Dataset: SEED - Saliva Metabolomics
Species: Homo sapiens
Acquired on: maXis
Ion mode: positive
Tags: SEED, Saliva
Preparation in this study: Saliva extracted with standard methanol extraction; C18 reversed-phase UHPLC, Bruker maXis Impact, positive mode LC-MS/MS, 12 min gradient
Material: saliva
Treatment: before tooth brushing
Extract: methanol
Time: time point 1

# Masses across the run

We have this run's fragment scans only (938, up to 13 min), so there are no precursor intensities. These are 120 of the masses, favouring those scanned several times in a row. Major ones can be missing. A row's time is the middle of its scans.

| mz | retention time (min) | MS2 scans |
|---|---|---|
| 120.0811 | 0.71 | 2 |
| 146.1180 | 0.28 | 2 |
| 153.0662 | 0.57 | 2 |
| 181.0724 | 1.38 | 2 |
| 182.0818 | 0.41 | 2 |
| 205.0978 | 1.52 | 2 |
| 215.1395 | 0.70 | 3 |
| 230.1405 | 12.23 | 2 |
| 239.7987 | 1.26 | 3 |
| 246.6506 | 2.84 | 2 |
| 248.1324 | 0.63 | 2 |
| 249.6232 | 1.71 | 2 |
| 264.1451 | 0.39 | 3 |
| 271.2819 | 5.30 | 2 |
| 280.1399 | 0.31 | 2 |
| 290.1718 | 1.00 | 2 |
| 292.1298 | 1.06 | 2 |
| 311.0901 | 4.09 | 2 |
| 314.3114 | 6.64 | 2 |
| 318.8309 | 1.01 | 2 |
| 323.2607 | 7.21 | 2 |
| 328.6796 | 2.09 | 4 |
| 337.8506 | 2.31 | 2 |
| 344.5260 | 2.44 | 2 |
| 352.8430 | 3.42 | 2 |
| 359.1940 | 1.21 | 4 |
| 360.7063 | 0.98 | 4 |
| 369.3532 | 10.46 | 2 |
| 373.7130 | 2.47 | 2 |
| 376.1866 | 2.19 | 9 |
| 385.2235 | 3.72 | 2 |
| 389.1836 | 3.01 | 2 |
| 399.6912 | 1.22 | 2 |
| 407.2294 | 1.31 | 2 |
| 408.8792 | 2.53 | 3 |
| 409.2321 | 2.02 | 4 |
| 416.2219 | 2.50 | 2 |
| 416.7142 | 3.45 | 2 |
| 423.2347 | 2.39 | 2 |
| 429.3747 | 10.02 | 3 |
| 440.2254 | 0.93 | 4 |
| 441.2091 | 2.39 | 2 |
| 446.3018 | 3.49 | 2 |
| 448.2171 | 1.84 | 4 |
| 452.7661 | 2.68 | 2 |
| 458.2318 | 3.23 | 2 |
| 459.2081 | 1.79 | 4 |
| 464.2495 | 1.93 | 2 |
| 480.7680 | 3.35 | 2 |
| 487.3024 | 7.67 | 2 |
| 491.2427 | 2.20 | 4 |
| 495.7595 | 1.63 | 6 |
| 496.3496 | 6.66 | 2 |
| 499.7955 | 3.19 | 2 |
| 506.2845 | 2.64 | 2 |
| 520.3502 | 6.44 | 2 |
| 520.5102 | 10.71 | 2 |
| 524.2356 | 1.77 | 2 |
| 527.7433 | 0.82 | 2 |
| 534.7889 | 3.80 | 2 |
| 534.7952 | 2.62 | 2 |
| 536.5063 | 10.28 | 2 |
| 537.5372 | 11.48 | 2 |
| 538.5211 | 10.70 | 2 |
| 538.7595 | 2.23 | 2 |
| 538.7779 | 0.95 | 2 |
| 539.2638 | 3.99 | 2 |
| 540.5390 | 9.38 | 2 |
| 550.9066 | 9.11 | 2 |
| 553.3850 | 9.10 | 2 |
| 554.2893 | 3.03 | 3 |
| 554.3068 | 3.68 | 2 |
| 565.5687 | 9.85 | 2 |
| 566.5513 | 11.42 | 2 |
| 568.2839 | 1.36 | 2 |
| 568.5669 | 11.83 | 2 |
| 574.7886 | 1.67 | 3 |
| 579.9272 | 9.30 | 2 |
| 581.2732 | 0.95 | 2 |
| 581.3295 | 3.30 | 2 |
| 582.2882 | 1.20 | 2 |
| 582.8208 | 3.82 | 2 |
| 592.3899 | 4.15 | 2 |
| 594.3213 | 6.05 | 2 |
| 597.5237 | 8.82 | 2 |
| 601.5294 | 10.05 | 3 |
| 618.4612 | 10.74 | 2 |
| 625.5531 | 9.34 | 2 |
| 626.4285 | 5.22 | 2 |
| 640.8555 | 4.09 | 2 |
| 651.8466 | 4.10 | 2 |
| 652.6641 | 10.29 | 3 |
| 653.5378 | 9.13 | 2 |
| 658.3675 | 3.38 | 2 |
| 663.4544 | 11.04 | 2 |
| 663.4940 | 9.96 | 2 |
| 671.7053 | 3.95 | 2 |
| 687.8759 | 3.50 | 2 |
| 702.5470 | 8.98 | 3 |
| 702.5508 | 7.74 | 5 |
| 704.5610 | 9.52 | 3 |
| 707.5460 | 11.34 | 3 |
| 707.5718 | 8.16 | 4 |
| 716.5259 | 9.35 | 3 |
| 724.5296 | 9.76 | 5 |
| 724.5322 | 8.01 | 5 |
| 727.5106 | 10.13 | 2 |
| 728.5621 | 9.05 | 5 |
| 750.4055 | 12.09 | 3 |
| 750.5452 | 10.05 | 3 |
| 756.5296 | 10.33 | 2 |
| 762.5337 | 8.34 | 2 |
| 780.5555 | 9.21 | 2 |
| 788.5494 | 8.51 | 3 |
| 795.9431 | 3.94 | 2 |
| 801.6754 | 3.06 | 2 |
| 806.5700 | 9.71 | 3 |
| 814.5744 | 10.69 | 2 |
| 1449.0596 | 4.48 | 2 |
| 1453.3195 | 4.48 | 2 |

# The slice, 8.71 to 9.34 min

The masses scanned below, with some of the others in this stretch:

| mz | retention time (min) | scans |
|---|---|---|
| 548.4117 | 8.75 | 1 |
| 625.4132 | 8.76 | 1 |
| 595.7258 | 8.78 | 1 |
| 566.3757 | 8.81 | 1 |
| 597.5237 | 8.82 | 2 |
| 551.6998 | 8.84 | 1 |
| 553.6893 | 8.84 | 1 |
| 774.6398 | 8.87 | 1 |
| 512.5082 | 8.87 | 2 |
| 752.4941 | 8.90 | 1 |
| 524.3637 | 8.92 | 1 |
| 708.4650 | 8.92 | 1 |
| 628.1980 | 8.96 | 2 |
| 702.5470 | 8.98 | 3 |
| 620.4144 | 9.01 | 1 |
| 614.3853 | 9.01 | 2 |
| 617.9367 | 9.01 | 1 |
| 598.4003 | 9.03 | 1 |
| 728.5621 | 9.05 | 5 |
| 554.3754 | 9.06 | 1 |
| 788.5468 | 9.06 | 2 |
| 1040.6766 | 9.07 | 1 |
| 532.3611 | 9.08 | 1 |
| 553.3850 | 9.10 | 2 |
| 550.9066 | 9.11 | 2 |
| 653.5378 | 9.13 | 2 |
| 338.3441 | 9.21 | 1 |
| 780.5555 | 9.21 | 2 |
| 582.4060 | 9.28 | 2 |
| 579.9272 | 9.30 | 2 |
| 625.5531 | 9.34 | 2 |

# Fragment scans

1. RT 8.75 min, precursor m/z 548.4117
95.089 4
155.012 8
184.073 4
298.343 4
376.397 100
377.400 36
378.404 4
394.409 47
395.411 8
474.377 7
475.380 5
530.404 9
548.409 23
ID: Tentative composition C29H59NO6P+. A better scan would help confirm this.

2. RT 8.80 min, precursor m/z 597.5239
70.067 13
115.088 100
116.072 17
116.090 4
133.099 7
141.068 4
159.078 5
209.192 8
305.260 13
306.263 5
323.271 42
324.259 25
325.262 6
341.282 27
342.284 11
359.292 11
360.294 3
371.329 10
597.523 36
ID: Likely formula C35H68N2O5 ([M+H]+, ion C35H69N2O5+). Class: Carboxylic acids and derivatives.
Candidates for C35H68N2O5 [M+H]+, with the chance of each:
CCCCCCCCCCCCCCCC(=O)OC(CCCCCCCCCCC)CC(=O)NC(CCCN)C(=O)O (in silico): 0.19
CCCCCCCCCCCCCCCC(=O)OC(CCCCCC)CCCCCCC(=O)NC(CCCN)C(=O)O: 0.04
CCCCCCCCCCCCCCCC(=O)NCCCC(NC(=O)CC(O)CCCCCCCCCCC)C(=O)O (in silico): 0.03
other: 0.74
Fragment ions:
115.088: C5H11N2O+
116.072: C5H10NO2+
133.099: C5H13N2O2+
159.078: C6H11N2O3+
305.260: C19H33N2O+
323.271: C19H35N2O2+
341.282: C19H37N2O3+
359.292: C19H39N2O4+
371.329: C21H43N2O3+
597.523: C35H69N2O5+ precursor

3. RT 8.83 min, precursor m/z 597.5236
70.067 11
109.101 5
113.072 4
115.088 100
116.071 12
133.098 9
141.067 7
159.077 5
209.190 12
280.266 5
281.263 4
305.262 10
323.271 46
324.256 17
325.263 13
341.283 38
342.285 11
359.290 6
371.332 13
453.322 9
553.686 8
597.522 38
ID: Likely formula C35H68N2O5 ([M+H]+, ion C35H69N2O5+).

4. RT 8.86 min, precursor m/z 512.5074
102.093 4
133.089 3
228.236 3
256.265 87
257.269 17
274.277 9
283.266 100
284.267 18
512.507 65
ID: Tentative composition C32H66NO3+. A better scan would help confirm this.

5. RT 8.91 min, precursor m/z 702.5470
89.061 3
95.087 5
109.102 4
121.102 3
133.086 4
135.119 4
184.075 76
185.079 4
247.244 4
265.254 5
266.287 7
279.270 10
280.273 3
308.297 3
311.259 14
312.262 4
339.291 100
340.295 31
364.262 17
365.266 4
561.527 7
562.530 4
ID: Composition C39H77NO7P+; not identified further. Class: Glycerophospholipids.
Fragment ions:
95.087: C7H11+
109.102: C8H13+
184.075: C5H15NO4P+
265.254: C18H33O+
279.270: C19H35O+
311.259: C19H35O3+
339.291: C21H39O3+
364.262: C18H39NO4P+
561.527: C37H69O3+

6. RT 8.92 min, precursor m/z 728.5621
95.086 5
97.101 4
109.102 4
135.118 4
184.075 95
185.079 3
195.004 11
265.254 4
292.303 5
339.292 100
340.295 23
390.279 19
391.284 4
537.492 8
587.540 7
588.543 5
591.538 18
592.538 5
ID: Composition C41H79NO7P+; not identified further. Class: Glycerophospholipids.
Fragment ions:
95.086: C7H11+
109.102: C8H13+
184.075: C5H15NO4P+
339.292: C21H39O3+
537.492: C34H65O4+
587.540: C39H71O3+
591.538: C38H71O4+

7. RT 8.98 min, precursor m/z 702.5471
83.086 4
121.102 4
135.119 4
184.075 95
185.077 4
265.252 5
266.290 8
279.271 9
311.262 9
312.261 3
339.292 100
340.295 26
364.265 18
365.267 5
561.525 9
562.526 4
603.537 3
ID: Composition C39H77NO7P+; not identified further. Class: Glycerophospholipids.
Fragment ions:
184.075: C5H15NO4P+
339.292: C21H39O3+
364.265: C25H34NO+
561.525: C37H69O3+

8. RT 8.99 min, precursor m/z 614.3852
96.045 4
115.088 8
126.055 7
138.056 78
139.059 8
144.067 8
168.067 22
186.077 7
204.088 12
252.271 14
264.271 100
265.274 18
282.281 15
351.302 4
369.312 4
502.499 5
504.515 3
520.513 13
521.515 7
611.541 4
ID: Fragments with one fitting formula: 168.067 C8H10NO3+, 138.056 C7H8NO2+, 115.088 C5H11N2O+.

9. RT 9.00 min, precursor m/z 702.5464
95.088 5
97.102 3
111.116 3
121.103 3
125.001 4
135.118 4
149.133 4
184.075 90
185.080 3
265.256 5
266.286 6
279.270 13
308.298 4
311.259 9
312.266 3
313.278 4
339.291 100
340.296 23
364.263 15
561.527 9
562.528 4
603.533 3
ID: Composition C39H77NO7P+; not identified further. Class: Glycerophospholipids.
Fragment ions:
184.075: C5H15NO4P+
266.286: C18H36N+
279.270: C19H35O+
311.259: C19H35O3+
339.291: C21H39O3+
561.527: C37H69O3+

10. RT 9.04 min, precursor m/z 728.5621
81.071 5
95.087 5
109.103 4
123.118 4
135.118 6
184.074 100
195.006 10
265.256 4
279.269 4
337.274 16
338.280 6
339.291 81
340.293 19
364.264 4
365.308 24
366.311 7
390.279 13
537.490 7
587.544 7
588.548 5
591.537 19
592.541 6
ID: Composition C41H79NO7P+; not identified further. Class: Glycerophospholipids.
Fragment ions:
81.071: C6H9+
135.118: C10H15+
184.074: C5H15NO4P+
195.006: C5H8O6P+
337.274: C21H37O3+
339.291: C21H39O3+
364.264: C25H34NO+
365.308: C23H41O3+
537.490: C34H65O4+
587.544: C39H71O3+
588.548: C35H75NO3P+
591.537: C38H71O4+

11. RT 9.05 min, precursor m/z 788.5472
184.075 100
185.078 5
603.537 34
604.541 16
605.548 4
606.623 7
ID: Level 3: PS 36:2 | C42H78NO10P | [M+H]+. Only the total of carbons and double bonds is known.
Fragment ions:
603.537: C39H71O4+

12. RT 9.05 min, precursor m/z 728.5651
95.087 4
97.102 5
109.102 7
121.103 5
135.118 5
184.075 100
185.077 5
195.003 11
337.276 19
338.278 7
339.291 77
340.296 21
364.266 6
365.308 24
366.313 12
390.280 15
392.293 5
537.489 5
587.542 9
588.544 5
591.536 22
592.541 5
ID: Composition C41H79NO7P+; not identified further.
Fragment ions:
95.087: C7H11+
97.102: C7H13+
109.102: C8H13+
121.103: C9H13+
135.118: C10H15+
184.075: C5H15NO4P+
337.276: C21H37O3+
339.291: C21H39O3+
364.266: C25H34NO+
365.308: C23H41O3+
392.293: C20H43NO4P+
537.489: C34H65O4+
587.542: C39H71O3+
591.536: C38H71O4+

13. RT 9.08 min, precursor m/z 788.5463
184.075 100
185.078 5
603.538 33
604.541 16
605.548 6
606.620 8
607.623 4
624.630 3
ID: Fragments are those of a phosphatidylserine. Mass fits PS 36:2, C42H78NO10P, as [M+H]+.
Fragment ions:
603.538: C39H71O4+

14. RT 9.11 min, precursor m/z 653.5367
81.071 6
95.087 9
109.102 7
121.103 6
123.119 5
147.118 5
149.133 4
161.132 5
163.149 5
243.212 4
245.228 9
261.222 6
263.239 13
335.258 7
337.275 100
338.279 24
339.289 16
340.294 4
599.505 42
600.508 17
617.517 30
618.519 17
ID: Tentative composition C39H73O7+.
Fragment ions:
81.071: C6H9+
95.087: C7H11+
109.102: C8H13+
147.118: C11H15+
149.133: C11H17+
163.149: C12H19+
243.212: C18H27+
245.228: C18H29+
261.222: C18H29O+
263.239: C18H31O+
335.258: C21H35O3+
337.275: C21H37O3+
599.505: C39H67O4+ loss of 3 H2O
617.517: C39H69O5+ loss of 2 H2O

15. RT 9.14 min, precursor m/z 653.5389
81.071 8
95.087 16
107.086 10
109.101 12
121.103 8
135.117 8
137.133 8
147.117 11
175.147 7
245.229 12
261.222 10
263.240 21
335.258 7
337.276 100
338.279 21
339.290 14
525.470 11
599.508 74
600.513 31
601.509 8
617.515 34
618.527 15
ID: Tentative composition C39H73O7+.
Fragment ions:
81.071: C6H9+
95.087: C7H11+
107.086: C8H11+
109.101: C8H13+
135.117: C10H15+
137.133: C10H17+
147.117: C11H15+
261.222: C18H29O+
335.258: C21H35O3+
337.276: C21H37O3+
339.290: C21H39O3+
525.470: C36H61O2+
599.508: C39H67O4+ loss of 3 H2O
617.515: C39H69O5+ loss of 2 H2O
618.527: C39H70O5+•

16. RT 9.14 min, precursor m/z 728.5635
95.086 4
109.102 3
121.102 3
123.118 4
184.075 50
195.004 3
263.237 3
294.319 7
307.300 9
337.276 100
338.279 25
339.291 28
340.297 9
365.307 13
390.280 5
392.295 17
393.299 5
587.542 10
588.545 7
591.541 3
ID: Composition C41H79NO7P+; not identified further. Class: Glycerophospholipids.
Fragment ions:
184.075: C5H15NO4P+
307.300: C21H39O+
337.276: C21H37O3+
339.291: C21H39O3+
365.307: C23H41O3+
587.542: C39H71O3+

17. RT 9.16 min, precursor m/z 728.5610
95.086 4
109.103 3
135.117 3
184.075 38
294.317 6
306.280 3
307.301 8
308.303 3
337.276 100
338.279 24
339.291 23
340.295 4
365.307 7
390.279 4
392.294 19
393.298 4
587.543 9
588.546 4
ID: Composition C41H79NO7P+; not identified further. Class: Glycerophospholipids.
Fragment ions:
95.086: C7H11+
184.075: C5H15NO4P+
294.317: C20H40N+
307.301: C21H39O+
337.276: C21H37O3+
339.291: C21H39O3+
365.307: C23H41O3+
392.294: C20H43NO4P+
587.543: C39H71O3+

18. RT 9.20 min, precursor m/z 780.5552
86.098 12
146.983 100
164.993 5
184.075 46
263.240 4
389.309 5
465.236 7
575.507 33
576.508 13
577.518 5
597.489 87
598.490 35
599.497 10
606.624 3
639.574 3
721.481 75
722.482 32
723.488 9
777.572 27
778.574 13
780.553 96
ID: A weak lead: PC 34:2, C42H80NO8P, [M+Na]+.
Fragment ions:
86.098: C5H12N+
146.983: C2H5NaO4P+
164.993: C2H7NaO5P+
575.507: C37H67O4+
577.518: C35H70NaO4+
721.481: C39H71NaO8P+ loss of C3H9N
780.553: C42H80NNaO8P+ precursor

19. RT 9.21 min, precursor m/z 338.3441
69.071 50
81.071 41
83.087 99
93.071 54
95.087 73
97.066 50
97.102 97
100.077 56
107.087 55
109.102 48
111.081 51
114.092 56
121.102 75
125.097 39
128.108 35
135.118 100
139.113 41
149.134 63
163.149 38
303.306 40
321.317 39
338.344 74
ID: Likely formula C22H43NO ([M+H]+, ion C22H44NO+). Class: Fatty Acyls.
Fragment ions:
69.071: C5H9+
81.071: C6H9+
83.087: C6H11+
93.071: C7H9+
95.087: C7H11+
97.066: C6H9O+
97.102: C7H13+
100.077: C5H10NO+
107.087: C8H11+
109.102: C8H13+
111.081: C7H11O+
114.092: C6H12NO+
121.102: C9H13+
125.097: C8H13O+
128.108: C7H14NO+
135.118: C10H15+
139.113: C9H15O+
149.134: C11H17+
163.149: C12H19+
303.306: C22H39+ loss of H2O + NH3
321.317: C22H41O+ loss of NH3
338.344: C22H44NO+ precursor

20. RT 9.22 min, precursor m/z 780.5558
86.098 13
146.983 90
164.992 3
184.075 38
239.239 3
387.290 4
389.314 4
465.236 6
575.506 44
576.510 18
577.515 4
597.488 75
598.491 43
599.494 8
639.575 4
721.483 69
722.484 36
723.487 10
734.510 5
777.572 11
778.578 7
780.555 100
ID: A weak lead: PC 34:2, C42H80NO8P, [M+Na]+.
Fragment ions:
146.983: C2H5NaO4P+
387.290: C25H39O3+
575.506: C37H67O4+
721.483: C39H71NaO8P+ loss of C3H9N
734.510: C40H74NNaO7P+ loss of C2H6O
780.555: C42H80NNaO8P+ precursor

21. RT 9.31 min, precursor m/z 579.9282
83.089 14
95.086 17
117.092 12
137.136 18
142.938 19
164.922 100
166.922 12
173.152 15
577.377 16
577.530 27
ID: Fragments with one fitting formula: 117.092 C6H13O2+, 95.086 C7H11+.

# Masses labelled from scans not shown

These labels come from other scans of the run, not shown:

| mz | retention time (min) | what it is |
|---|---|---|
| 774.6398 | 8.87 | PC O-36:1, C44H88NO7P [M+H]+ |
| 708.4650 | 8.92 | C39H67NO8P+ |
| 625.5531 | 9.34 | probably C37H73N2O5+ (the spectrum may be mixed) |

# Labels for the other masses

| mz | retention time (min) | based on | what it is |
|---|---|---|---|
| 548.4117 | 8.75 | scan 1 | tentatively C29H59NO6P+ |
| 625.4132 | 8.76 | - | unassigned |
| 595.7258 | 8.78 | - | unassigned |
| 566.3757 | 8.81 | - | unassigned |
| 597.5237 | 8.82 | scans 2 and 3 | probably C35H68N2O5 [M+H]+ |
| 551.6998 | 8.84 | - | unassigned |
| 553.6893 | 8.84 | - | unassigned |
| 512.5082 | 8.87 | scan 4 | tentatively C32H66NO3+ |
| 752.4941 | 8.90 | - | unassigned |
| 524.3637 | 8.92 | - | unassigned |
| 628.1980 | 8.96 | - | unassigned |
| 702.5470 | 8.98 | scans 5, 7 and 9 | C39H77NO7P+ |
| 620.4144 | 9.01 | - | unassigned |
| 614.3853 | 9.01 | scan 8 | unassigned |
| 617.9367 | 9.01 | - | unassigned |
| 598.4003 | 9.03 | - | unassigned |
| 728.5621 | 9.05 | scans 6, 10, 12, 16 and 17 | C41H79NO7P+ |
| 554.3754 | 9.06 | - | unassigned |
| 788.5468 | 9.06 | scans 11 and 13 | PS 36:2, C42H78NO10P [M+H]+ |
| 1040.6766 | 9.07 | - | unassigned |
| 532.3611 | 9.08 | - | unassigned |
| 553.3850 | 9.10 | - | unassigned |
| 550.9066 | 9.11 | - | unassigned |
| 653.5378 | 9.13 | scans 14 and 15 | tentatively C39H73O7+ |
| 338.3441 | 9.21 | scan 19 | probably C22H43NO [M+H]+ |
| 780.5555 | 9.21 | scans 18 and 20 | tentatively PC 34:2, C42H80NO8P [M+Na]+ |
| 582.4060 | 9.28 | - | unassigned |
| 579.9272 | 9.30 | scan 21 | unassigned |